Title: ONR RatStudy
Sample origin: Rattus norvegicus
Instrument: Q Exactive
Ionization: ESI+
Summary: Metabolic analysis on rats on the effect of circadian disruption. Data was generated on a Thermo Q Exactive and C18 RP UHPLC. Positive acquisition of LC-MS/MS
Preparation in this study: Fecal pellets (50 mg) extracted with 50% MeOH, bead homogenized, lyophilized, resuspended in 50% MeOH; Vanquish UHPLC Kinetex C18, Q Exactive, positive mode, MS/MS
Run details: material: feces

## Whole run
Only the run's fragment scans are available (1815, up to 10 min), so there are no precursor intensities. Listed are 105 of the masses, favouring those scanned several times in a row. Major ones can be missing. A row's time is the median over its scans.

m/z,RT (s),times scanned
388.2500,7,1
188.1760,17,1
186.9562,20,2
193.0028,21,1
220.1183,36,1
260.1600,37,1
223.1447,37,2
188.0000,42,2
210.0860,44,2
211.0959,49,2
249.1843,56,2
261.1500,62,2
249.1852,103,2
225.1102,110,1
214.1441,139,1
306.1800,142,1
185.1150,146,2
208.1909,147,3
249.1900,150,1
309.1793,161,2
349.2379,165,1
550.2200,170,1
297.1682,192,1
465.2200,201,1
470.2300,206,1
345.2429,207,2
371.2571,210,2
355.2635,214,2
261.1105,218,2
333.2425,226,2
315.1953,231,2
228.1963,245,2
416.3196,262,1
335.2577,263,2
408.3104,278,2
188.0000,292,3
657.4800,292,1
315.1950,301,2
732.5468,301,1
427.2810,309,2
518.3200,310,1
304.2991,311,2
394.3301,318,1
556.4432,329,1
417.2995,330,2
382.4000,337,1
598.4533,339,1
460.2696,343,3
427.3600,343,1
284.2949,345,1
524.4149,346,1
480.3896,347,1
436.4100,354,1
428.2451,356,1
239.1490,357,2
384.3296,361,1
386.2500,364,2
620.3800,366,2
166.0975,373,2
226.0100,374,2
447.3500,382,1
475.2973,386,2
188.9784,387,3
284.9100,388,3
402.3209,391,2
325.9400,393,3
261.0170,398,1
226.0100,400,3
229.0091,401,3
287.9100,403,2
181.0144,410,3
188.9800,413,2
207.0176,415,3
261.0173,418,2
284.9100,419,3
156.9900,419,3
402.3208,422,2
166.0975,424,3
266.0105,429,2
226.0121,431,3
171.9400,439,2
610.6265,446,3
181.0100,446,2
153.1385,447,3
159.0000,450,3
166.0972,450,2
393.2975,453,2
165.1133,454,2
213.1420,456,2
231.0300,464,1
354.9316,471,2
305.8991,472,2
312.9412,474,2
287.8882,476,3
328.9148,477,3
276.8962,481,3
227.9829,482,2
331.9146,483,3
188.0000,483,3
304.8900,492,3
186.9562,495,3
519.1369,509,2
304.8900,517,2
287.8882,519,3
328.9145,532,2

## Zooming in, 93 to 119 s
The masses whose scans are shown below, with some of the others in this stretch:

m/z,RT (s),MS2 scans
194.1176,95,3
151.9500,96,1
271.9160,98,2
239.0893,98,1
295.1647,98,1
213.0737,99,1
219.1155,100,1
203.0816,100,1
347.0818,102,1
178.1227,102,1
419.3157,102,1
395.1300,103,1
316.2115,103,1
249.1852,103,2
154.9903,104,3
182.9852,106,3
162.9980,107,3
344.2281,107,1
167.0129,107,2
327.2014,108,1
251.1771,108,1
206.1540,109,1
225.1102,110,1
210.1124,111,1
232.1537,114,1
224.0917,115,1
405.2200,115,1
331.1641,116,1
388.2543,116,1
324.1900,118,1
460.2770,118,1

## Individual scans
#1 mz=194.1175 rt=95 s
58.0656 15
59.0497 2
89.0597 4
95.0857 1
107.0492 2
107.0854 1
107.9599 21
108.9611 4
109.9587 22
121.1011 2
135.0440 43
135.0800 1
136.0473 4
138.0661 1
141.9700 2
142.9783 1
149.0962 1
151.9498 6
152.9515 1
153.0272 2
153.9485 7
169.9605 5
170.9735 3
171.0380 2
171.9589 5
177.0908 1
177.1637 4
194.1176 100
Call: C11H16NO2+; most likely C11H15NO2 as [M+H]+. No structure assigned.

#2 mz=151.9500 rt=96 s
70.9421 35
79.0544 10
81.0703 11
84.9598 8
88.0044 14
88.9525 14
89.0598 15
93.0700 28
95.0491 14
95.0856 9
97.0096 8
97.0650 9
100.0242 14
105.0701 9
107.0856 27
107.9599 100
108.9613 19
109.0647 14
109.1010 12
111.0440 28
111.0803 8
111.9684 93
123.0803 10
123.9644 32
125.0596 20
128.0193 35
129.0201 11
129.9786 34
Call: Neutral losses: CO2 to 107.9599. Formula: undetermined. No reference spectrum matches.

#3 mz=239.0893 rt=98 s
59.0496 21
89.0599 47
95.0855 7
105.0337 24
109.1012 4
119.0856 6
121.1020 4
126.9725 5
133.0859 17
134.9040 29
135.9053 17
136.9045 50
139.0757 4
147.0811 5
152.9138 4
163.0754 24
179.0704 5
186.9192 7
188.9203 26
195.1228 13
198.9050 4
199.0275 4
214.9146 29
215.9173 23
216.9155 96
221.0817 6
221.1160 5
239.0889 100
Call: Small ions: 95.0855 C7H11+, 89.0599 C4H9O2+, 59.0496 C3H7O+. Often a marker: 89.0599 (polyethylene glycol unit); isomers are possible. Formula: undetermined. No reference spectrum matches.

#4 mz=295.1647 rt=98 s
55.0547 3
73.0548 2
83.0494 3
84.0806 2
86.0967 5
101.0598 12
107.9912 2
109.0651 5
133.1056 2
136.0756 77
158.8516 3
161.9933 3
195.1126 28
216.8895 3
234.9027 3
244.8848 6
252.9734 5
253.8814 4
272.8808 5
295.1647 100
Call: C15H23N2O4+; most likely C15H22N2O4 as [M+H]+. No structure assigned.
Chance of each structure for C15H22N2O4 [M+H]+:
  H-Tyr-Ile-OH, CCC(C)C(NC(=O)C(N)Cc1ccc(O)cc1)C(=O)O 15%
  H-Tyr-Leu-OH, CC(C)CC(NC(=O)C(N)Cc1ccc(O)cc1)C(=O)O 9%
  other 76%
Peak formulas, by exact mass:
  55.0547 C4H7+
  83.0494 C5H7O+
  86.0967 C5H12N+
  101.0598 C5H9O2+ loss of C10H14N2O2
  109.0651 C7H9O+ loss of C8H14N2O3
  136.0756 C8H10NO+ loss of C7H13NO3
  195.1126 C10H15N2O2+ loss of C5H8O2
  295.1647 C15H23N2O4+ precursor

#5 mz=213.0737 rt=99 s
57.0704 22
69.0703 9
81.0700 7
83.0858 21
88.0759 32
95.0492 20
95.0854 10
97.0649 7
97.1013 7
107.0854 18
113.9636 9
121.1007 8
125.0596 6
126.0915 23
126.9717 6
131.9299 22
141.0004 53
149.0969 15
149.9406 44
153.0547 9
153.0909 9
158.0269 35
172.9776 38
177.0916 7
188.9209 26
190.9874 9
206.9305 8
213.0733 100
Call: Composition C8H14NaO5+; not identified further. A better scan would help confirm this. Much of the strong signal is not assigned to this ion.

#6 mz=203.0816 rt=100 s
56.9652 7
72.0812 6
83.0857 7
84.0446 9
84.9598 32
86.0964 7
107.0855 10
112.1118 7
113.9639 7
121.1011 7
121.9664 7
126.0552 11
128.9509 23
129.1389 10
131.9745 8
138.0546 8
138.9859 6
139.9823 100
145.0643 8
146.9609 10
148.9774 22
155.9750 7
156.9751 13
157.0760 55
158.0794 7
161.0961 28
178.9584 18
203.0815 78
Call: Ion formula probably C11H11N2O2+. Much of the strong signal is not assigned to this ion.

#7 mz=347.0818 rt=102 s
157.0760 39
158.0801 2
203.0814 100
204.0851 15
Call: Small ions: 157.0760 C10H9N2+. Candidate ion formulas, none certain: C15H15N4O4S+ 0.21. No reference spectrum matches.

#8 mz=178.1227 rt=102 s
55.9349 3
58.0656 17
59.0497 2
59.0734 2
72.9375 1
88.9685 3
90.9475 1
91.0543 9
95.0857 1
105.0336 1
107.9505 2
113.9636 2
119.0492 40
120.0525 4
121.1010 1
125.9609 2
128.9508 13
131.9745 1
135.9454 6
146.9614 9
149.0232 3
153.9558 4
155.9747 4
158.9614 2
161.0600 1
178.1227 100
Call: [M]+ of C11H16NO; best candidate, uncertain: trimethyl(phenacyl)azanium, C[N+](C)(C)CC(=O)c1ccccc1.
Chance of each structure for C11H16NO [M]+:
  trimethyl(phenacyl)azanium, C[N+](C)(C)CC(=O)c1ccccc1 62%
  other 38%
Peak formulas, by exact mass:
  58.0656 C3H8N+ loss of C8H8O
  59.0497 C3H7O+ loss of C8H9N
  91.0543 C7H7+ loss of C4H9NO
  119.0492 C8H7O+ loss of C3H9N
  178.1227 C11H16NO+ precursor

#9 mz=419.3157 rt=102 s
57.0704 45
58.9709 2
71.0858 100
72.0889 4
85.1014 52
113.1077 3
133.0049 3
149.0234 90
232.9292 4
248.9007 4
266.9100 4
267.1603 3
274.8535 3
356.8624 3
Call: C26H43O4+; most likely C26H42O4 as [M+H]+. No structure assigned. Likely class: Benzene and substituted derivatives.
Peak formulas, by exact mass:
  57.0704 C4H9+
  71.0858 C5H11+
  85.1014 C6H13+
  149.0234 C8H5O3+

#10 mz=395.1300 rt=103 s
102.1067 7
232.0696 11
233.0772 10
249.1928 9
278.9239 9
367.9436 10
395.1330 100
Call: Tentatively Syringin, COc1cc(C=CCO)cc(OC)c1OC1OC(CO)C(O)C(O)C1O or a related isomer (C17H24O9, [M+Na]+).

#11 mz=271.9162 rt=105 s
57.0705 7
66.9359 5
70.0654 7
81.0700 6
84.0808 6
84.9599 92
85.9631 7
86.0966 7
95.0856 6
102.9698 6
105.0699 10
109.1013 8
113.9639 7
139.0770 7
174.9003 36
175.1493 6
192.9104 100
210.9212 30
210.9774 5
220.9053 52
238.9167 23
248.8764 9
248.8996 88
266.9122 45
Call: Reads as inorganic or metal-containing ion.

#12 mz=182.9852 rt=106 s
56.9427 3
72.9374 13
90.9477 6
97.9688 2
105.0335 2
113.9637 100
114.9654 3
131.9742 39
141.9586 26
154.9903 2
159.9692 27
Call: Reads as inorganic or metal-containing ion.

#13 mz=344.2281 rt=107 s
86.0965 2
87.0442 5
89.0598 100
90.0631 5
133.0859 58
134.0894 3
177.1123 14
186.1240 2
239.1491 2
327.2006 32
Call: [M+NH4]+ of C14H30O8; best candidate, uncertain: heptaethylene glycol, OCCOCCOCCOCCOCCOCCOCCO. Likely class: Organooxygen compounds.
Chance of each structure for C14H30O8 [M+NH4]+:
  heptaethylene glycol, OCCOCCOCCOCCOCCOCCOCCO 70%
  other 30%
Peak formulas, by exact mass:
  87.0442 C4H7O2+
  89.0598 C4H9O2+
  133.0859 C6H13O3+
  177.1123 C8H17O4+
  327.2006 C14H31O8+ loss of NH3

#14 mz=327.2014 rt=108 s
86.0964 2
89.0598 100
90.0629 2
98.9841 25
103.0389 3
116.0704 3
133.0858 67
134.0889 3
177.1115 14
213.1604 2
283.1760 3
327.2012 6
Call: Comes out with scan 13, and together they fit one molecule, C14H30O8, as [M+NH4]+ there and [M+H]+ here. [M+H]+ of C14H30O8, probably heptaethylene glycol, OCCOCCOCCOCCOCCOCCOCCO. Likely class: Organooxygen compounds.
Chance of each structure for C14H30O8 [M+H]+:
  heptaethylene glycol, OCCOCCOCCOCCOCCOCCOCCO 80%
  other 20%
Peak formulas, by exact mass:
  89.0598 C4H9O2+ (*CCOCCO)
  133.0858 C6H13O3+ (*CCOCCOCCO)
  177.1115 C8H17O4+ (*CCOCCOCCOCCO)
  327.2012 C14H31O8+ precursor

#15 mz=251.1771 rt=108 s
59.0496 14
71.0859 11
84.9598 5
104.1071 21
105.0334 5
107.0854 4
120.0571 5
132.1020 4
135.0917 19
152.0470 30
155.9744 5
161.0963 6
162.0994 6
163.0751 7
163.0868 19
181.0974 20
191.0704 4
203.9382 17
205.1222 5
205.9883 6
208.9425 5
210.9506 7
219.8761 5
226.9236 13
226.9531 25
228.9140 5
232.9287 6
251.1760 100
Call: Ion formula probably C14H23N2O2+. A better scan would help confirm this.

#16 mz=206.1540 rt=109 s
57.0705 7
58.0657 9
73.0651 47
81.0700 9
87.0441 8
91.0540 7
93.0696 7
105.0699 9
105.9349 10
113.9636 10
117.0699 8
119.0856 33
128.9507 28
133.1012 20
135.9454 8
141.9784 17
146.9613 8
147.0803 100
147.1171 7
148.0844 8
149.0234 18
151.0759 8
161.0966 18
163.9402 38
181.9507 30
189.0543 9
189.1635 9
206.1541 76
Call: Composition C13H20NO+; not identified further.
Peak formulas, by exact mass:
  57.0705 C4H9+ loss of C9H11NO
  58.0657 C3H8N+ loss of C10H12O
  73.0651 C4H9O+ loss of C9H11N
  81.0700 C6H9+ loss of C7H11NO
  91.0540 C7H7+ loss of C6H13NO
  93.0696 C7H9+ loss of C6H11NO
  105.0699 C8H9+ loss of C5H11NO
  117.0699 C9H9+ loss of C4H11NO
  119.0856 C9H11+ loss of C4H9NO
  133.1012 C10H13+ loss of C3H7NO
  147.0803 C10H11O+ loss of C3H9N
  147.1171 C11H15+ loss of C2H5NO
  161.0966 C11H13O+ loss of C2H7N
  206.1541 C13H20NO+ precursor

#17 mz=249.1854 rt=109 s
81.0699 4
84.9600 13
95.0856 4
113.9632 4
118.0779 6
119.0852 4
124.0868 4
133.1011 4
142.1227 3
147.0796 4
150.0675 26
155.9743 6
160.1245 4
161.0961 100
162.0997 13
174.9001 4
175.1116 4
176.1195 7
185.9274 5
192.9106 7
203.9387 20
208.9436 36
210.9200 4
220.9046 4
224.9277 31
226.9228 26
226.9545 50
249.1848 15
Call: C16H25O2+; most likely C16H24O2 as [M+H]+. No structure assigned. Much of the strong signal is not assigned to this ion.

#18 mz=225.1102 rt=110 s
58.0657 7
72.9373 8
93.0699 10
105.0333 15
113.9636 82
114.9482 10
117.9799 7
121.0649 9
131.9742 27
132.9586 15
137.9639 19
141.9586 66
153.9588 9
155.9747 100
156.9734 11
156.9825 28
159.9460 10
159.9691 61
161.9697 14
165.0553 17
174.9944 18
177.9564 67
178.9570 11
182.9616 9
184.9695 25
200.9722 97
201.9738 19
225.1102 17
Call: Ion formula probably C10H18NaO4+. This spectrum alone may not be enough to confirm it. Much of the strong signal is not assigned to this ion.

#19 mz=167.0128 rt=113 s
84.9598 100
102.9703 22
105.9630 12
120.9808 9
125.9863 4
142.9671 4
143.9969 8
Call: Reads as inorganic or metal-containing ion.

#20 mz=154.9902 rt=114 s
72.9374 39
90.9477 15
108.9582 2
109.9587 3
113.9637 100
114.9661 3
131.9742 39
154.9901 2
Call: Reads as inorganic or metal-containing ion.

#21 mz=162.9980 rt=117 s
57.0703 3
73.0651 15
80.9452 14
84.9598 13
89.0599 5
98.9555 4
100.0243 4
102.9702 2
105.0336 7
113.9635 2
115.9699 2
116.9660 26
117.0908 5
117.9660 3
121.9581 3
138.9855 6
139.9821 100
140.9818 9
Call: Reads as inorganic or metal-containing ion.

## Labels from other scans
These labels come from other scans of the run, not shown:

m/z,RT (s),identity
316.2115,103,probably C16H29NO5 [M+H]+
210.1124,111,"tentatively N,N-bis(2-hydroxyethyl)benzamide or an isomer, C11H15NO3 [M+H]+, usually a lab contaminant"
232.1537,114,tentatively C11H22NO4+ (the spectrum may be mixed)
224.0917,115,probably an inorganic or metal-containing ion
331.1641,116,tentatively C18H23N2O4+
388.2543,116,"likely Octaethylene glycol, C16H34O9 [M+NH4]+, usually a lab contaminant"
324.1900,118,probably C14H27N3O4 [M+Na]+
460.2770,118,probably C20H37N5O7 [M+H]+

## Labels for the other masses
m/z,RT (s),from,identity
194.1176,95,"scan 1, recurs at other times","probably C11H15NO2 [M+H]+ (perhaps background, or a peak's tail)"
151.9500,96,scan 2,unlabelled
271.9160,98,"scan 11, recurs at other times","probably an inorganic or metal-containing ion (perhaps background, or a peak's tail)"
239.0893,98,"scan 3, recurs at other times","unlabelled (perhaps background, or a peak's tail)"
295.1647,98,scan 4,probably C15H22N2O4 [M+H]+
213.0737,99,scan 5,probably C8H14NaO5+ (the spectrum may be mixed)
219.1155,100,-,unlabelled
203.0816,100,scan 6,tentatively C11H11N2O2+ (the spectrum may be mixed)
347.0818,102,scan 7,unlabelled
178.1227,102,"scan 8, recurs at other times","tentatively trimethyl(phenacyl)azanium, C11H16NO [M]+ (perhaps background, or a peak's tail)"
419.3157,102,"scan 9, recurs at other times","probably C26H42O4 [M+H]+ (perhaps background, or a peak's tail)"
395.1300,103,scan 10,"tentatively Syringin or an isomer, C17H24O9 [M+Na]+"
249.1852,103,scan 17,probably C16H24O2 [M+H]+ (the spectrum may be mixed)
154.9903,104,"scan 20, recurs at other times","probably an inorganic or metal-containing ion (perhaps background, or a peak's tail)"
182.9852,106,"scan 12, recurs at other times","probably an inorganic or metal-containing ion (perhaps background, or a peak's tail)"
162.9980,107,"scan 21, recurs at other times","probably an inorganic or metal-containing ion (perhaps background, or a peak's tail)"
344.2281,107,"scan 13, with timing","probably [M+NH4]+ of the molecule that gives 327.2014 (likely heptaethylene glycol), usually a lab contaminant"
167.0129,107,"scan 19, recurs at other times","probably an inorganic or metal-containing ion (perhaps background, or a peak's tail)"
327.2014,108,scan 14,"likely heptaethylene glycol, C14H30O8 [M+H]+, usually a lab contaminant"
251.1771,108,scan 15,tentatively C14H23N2O2+
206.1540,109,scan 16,C13H20NO+
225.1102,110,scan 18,tentatively C10H18NaO4+ (the spectrum may be mixed)
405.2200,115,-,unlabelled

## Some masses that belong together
- At 108 s, 2 masses probably come from one molecule, likely heptaethylene glycol (C14H30O8), usually a lab contaminant: 327.2014 [M+H]+ and 344.2281 [M+NH4]+.